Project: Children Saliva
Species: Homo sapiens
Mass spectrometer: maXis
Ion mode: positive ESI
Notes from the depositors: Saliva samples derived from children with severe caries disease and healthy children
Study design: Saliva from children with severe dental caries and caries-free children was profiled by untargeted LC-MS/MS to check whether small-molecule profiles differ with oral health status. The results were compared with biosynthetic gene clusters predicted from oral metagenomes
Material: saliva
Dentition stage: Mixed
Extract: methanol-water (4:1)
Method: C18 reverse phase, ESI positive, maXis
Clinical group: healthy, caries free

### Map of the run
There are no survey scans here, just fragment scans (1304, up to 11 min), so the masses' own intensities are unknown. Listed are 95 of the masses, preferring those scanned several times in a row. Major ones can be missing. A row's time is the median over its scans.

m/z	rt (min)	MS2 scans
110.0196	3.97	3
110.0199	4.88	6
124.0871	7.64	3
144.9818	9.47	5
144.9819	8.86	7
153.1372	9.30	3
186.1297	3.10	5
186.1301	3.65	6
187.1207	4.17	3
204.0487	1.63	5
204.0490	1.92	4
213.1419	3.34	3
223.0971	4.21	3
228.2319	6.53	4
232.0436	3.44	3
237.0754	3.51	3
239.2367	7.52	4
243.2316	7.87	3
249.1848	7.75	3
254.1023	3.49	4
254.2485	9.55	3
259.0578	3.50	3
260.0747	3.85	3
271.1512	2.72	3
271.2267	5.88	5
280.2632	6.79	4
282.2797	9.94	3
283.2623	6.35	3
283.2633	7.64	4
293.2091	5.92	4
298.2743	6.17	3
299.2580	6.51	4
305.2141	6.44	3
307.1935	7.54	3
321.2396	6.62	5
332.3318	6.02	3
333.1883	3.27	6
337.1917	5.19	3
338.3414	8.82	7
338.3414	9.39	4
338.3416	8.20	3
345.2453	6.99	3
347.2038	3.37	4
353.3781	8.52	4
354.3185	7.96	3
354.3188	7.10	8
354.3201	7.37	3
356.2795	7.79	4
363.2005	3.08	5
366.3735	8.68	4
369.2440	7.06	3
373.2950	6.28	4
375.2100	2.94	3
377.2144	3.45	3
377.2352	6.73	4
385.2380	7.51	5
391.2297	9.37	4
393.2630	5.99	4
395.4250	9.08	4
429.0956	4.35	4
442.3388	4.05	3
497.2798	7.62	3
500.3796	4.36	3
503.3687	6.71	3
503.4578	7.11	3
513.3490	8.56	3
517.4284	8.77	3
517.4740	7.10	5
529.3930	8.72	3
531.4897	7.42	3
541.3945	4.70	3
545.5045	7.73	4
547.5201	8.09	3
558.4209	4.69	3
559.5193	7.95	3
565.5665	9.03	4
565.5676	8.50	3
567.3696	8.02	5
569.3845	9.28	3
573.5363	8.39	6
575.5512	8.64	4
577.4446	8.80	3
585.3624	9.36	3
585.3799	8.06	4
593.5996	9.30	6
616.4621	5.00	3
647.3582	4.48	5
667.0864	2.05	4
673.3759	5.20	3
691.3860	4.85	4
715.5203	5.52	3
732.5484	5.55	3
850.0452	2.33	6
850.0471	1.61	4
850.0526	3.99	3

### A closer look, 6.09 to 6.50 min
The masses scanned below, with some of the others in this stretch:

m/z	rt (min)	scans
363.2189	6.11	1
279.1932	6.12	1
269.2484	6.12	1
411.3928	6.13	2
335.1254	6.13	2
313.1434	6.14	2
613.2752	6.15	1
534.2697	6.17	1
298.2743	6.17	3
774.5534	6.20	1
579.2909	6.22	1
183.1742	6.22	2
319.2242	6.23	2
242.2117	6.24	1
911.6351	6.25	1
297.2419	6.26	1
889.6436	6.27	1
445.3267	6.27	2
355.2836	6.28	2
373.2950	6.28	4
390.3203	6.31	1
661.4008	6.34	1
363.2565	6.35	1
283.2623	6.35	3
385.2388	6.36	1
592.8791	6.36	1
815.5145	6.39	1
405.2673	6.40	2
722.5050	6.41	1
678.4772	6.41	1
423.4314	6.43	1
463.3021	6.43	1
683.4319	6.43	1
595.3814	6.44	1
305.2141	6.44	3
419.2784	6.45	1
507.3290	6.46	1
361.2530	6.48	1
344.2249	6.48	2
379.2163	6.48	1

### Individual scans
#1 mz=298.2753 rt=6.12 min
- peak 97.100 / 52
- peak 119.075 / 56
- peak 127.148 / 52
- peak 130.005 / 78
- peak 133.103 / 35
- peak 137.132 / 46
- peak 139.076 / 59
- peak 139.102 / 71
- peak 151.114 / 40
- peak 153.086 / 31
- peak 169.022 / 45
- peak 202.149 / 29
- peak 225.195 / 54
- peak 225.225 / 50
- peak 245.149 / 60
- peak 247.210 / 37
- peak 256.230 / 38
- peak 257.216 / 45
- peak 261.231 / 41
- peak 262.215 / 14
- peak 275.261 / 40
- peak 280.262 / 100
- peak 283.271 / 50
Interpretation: Ion formula C18H36NO2+; adduct and structure open. Some main peaks are unassigned, so the spectrum may be mixed.

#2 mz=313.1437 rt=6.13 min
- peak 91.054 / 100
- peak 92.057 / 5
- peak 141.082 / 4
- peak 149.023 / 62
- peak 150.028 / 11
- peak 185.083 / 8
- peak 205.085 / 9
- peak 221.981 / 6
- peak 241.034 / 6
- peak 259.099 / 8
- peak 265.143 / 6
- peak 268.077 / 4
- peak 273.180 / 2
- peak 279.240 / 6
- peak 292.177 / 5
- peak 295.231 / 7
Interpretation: [M+H]+ of C19H20O4; a weak lead is Benzyl butyl phthalate, CCCCOC(=O)c1ccccc1C(=O)OCc1ccccc1 or something close to it. A better scan would help confirm this.
Fragment ions:
- m/z 205.085 C12H13O3+
- m/z 149.023 C8H5O3+
- m/z 91.054 C7H7+

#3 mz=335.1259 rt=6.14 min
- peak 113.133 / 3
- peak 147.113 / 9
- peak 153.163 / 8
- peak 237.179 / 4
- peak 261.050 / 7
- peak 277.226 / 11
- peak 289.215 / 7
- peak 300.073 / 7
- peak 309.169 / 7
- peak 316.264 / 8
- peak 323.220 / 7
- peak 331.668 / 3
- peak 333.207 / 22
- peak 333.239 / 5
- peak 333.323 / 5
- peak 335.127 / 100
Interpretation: Appears at about the same time as scan 2, and the two masses fit one molecule, C19H20O4, as [M+H]+ there and [M+Na]+ here. The ion is then C19H20NaO4+.

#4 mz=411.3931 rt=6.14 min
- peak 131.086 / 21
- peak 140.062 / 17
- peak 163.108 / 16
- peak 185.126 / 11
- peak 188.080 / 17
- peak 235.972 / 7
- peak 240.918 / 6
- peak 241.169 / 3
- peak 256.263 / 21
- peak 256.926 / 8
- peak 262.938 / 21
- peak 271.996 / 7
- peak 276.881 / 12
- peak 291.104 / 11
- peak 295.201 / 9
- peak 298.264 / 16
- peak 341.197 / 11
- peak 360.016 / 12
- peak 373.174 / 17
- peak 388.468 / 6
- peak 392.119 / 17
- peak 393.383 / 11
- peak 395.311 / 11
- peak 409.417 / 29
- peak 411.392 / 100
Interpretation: Losses from the precursor: H2O to 393.383. Low-mass fragments fit 131.086 C10H11+. Formula: undetermined. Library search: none.

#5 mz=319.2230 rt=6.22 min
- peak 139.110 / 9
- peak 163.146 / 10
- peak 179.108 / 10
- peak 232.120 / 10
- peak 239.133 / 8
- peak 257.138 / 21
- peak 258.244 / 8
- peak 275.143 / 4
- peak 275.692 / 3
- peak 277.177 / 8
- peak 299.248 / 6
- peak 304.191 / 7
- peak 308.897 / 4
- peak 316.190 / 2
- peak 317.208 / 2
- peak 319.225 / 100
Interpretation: Best ion formula, uncertain: C18H32NaO3+. Another ion of the same compound would help confirm this.

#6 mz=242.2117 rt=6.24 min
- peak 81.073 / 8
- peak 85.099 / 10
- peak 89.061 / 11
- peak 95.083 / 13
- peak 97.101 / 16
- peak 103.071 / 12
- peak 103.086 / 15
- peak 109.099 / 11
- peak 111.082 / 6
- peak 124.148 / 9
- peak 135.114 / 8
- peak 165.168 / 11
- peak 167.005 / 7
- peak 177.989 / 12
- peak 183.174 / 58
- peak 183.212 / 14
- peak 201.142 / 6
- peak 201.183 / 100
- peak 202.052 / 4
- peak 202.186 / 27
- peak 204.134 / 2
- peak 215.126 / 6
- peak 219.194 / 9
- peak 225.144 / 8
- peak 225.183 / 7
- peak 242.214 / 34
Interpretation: Ion formula C14H28NO2+; adduct and structure open.

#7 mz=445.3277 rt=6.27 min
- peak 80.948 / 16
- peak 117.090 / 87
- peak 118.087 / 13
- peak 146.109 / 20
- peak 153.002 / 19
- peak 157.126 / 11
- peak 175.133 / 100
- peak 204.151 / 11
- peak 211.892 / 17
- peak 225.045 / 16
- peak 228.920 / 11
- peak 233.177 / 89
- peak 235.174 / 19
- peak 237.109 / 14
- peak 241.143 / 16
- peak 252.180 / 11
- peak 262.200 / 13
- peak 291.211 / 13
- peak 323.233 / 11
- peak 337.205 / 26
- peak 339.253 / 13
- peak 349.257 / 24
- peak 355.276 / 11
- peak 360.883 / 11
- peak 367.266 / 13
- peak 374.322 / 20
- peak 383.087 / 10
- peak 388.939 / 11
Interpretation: Low-mass fragments fit 118.087 C5H12NO2+. Ranked ion formulas (unconfirmed): C23H45N2O6+, score 0.18. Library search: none.

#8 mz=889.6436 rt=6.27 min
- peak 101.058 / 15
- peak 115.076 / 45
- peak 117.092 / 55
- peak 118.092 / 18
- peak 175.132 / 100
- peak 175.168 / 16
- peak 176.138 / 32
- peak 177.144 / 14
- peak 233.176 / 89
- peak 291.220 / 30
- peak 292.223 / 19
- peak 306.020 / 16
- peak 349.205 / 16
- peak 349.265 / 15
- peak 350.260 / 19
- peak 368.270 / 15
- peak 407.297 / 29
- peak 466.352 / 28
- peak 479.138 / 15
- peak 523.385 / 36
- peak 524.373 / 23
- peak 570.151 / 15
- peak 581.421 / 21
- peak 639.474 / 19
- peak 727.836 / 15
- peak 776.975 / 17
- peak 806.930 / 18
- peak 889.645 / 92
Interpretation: Low-mass fragments fit 117.092 C6H13O2+, 115.076 C6H11O2+. Formula: undetermined. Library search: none.

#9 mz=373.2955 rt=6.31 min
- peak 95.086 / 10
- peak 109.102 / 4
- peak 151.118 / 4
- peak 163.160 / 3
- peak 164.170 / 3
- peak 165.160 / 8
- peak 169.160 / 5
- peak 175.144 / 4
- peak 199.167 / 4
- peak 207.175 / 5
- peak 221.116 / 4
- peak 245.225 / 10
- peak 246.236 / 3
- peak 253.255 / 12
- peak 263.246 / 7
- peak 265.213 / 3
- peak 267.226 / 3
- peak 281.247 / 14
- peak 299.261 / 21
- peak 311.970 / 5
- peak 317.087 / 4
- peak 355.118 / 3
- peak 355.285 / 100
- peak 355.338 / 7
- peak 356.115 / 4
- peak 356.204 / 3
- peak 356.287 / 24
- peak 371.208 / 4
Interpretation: C21H41O5+; most likely C21H40O5 as [M+H]+. No structure assigned.
Fragment ions:
- m/z 355.285 C21H39O4+
- m/z 281.247 C18H33O2+
- m/z 245.225 C18H29+
- m/z 95.086 C7H11+

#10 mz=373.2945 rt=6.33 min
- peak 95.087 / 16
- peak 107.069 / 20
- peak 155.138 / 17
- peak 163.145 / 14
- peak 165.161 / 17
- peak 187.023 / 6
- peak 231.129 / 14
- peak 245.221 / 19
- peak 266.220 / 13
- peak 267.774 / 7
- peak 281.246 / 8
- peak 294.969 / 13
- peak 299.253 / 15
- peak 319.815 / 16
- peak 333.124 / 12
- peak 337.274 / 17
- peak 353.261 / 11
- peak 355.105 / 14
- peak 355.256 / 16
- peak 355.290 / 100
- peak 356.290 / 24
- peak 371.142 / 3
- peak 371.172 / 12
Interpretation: Ion formula C21H41O5+; adduct and structure open. A better scan would help confirm this. Some main peaks are unassigned, so the spectrum may be mixed.

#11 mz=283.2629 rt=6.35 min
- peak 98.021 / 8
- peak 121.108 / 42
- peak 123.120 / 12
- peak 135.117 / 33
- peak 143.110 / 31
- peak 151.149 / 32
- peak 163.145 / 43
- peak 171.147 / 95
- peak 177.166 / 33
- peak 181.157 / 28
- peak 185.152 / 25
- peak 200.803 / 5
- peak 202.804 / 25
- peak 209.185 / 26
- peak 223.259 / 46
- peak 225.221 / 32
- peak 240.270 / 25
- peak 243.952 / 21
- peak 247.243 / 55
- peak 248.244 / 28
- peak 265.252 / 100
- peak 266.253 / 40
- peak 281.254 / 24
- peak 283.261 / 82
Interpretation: Losses from the precursor: H2O to 265.252, 2 H2O to 247.243. Low-mass fragments fit 151.149 C11H19+. Formula: undetermined. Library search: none.

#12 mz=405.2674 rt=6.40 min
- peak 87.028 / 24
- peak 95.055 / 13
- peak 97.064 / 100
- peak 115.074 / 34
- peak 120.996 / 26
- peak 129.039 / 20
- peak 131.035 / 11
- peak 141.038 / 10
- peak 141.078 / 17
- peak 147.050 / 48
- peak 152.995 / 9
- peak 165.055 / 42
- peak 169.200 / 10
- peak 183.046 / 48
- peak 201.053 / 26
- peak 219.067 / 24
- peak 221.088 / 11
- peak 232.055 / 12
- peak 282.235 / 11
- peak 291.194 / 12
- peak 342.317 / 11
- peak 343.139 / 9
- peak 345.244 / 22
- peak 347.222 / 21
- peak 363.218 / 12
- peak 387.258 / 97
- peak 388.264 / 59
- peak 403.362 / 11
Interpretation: Losses from the precursor: H2O to 387.258, C3H6 to 363.218, C2H4O2 to 345.244. Ranked ion formulas (unconfirmed): C21H41O5S+, score 0.34. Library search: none.

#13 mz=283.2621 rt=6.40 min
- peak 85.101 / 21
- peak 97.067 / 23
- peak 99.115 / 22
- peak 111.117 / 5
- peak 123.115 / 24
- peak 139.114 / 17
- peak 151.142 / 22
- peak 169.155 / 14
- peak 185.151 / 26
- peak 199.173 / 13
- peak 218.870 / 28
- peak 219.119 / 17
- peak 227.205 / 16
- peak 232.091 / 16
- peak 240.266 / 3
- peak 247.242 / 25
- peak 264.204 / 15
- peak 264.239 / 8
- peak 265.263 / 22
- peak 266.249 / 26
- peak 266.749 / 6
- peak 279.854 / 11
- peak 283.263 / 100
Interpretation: Ion formula C18H35O2+; adduct and structure open. A better scan would help confirm this. Some main peaks are unassigned, so the spectrum may be mixed.

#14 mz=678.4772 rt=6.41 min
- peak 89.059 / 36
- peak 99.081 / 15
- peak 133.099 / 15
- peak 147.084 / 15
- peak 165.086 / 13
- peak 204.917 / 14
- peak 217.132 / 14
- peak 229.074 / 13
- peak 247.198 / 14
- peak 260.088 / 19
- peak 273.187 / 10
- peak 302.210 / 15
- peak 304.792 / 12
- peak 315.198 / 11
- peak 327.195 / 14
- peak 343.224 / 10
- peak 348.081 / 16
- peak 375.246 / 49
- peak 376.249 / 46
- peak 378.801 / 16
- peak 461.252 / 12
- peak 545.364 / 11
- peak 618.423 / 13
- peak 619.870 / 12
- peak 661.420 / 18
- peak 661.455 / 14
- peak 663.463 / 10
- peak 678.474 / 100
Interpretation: Best ion formula, uncertain: C35H68NO11+. A better scan would help confirm this.

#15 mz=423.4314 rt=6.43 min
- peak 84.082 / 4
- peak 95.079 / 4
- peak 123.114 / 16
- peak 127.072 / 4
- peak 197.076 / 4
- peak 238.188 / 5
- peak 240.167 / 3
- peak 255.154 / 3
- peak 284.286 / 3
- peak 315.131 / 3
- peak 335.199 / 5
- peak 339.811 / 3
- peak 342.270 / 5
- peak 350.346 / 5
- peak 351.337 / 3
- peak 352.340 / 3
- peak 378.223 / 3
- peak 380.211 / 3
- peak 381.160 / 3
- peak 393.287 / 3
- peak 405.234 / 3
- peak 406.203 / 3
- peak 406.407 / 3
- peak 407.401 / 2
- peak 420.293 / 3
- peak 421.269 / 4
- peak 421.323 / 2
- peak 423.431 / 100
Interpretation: Best ion formula, uncertain: C27H55N2O+.

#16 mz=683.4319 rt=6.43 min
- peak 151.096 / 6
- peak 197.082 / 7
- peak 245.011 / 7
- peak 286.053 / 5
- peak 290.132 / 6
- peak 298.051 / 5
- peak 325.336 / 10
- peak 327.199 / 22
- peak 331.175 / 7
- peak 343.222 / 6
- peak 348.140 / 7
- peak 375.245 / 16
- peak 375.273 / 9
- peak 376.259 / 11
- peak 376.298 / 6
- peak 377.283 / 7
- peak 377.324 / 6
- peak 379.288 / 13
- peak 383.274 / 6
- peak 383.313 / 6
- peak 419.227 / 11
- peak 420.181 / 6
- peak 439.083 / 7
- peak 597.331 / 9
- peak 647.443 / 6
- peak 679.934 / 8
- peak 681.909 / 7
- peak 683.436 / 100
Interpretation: Best ion formula, uncertain: C35H64NaO11+. Another ion of the same compound would help confirm this.

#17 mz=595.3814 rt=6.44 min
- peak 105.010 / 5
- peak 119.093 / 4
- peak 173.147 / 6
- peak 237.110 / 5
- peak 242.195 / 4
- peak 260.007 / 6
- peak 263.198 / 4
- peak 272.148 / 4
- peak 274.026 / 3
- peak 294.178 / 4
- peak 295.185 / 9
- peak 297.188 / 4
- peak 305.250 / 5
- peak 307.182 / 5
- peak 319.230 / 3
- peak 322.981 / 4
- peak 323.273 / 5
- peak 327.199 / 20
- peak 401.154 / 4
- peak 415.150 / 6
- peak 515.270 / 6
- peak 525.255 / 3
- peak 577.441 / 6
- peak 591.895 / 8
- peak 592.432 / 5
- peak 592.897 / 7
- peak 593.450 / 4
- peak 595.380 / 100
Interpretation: Best ion formula, uncertain: C31H56NaO9+. Another ion of the same compound would help confirm this.

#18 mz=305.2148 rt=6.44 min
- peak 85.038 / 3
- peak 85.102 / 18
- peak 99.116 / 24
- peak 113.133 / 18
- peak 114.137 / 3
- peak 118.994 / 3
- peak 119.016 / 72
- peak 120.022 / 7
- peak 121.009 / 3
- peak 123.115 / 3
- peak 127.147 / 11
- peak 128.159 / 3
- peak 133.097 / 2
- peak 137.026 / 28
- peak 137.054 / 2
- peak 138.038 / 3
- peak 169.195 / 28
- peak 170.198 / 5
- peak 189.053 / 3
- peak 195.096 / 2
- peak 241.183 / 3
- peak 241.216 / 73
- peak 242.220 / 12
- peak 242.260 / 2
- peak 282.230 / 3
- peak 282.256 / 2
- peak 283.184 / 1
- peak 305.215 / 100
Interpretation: C16H33O3S+; most likely C16H32O3S as [M+H]+. No structure assigned.
Fragment ions:
- m/z 305.215 precursor
- m/z 241.216 C15H29O2+
- m/z 169.195 C12H25+
- m/z 137.026 C4H9O3S+
- m/z 127.147 C9H19+
- m/z 119.016 C4H7O2S+
- m/z 113.133 C8H17+
- m/z 99.116 C7H15+
- m/z 85.102 C6H13+

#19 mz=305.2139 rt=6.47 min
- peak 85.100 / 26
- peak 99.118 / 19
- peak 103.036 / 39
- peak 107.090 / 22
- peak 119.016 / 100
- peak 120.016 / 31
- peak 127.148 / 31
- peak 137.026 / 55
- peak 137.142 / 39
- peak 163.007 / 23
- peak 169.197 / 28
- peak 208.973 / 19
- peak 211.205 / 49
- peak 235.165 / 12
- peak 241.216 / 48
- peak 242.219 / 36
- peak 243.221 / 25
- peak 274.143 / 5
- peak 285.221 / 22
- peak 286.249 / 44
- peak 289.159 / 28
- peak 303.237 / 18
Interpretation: Ion formula C16H33O3S+; adduct and structure open. A better scan would help confirm this.

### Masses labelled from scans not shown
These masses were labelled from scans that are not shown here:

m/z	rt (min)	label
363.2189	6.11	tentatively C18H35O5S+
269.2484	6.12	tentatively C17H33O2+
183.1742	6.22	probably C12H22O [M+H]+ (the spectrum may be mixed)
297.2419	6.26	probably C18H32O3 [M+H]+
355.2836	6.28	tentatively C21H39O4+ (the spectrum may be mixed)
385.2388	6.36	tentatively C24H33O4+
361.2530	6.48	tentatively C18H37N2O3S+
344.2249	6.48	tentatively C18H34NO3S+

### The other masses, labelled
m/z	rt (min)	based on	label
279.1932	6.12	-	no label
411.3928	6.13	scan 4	no label
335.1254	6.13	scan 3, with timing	probably [M+Na]+ of the molecule that gives 313.1434 (tentatively Benzyl butyl phthalate or an isomer), usually a lab contaminant
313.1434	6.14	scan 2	tentatively Benzyl butyl phthalate or an isomer, C19H20O4 [M+H]+, usually a lab contaminant
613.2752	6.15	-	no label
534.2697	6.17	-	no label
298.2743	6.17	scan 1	probably C18H36NO2+ (the spectrum may be mixed)
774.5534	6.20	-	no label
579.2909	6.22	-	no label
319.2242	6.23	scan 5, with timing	probably [M+Na]+ of the molecule that gives 297.2419 (C18H32O3)
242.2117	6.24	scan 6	probably C14H28NO2+
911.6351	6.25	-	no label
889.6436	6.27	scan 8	no label
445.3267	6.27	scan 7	no label
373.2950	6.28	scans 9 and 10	probably C21H40O5 [M+H]+
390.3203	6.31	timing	probably [M+NH4]+ of the molecule that gives 373.2950 (C21H40O5)
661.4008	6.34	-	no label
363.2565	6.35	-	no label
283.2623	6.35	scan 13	probably C18H35O2+ (the spectrum may be mixed)
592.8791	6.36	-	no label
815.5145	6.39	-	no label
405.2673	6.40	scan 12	no label
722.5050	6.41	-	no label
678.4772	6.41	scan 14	tentatively C35H68NO11+
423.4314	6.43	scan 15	tentatively C27H55N2O+
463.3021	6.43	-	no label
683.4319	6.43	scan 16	tentatively C35H64NaO11+
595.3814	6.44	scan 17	tentatively C31H56NaO9+
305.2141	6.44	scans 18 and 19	probably C16H32O3S [M+H]+
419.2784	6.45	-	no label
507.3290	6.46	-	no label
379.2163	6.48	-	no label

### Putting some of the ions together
- At 6.14 min, 2 masses probably come from one molecule, tentatively Benzyl butyl phthalate or an isomer (C19H20O4), usually a lab contaminant: 313.1434 [M+H]+ and 335.1254 [M+Na]+.
- At 6.26 min, 2 masses probably come from one molecule, C18H32O3: 297.2419 [M+H]+ and 319.2242 [M+Na]+.
- At 6.28 min, 2 masses probably come from one molecule, C21H40O5: 373.2950 [M+H]+ and 390.3203 [M+NH4]+.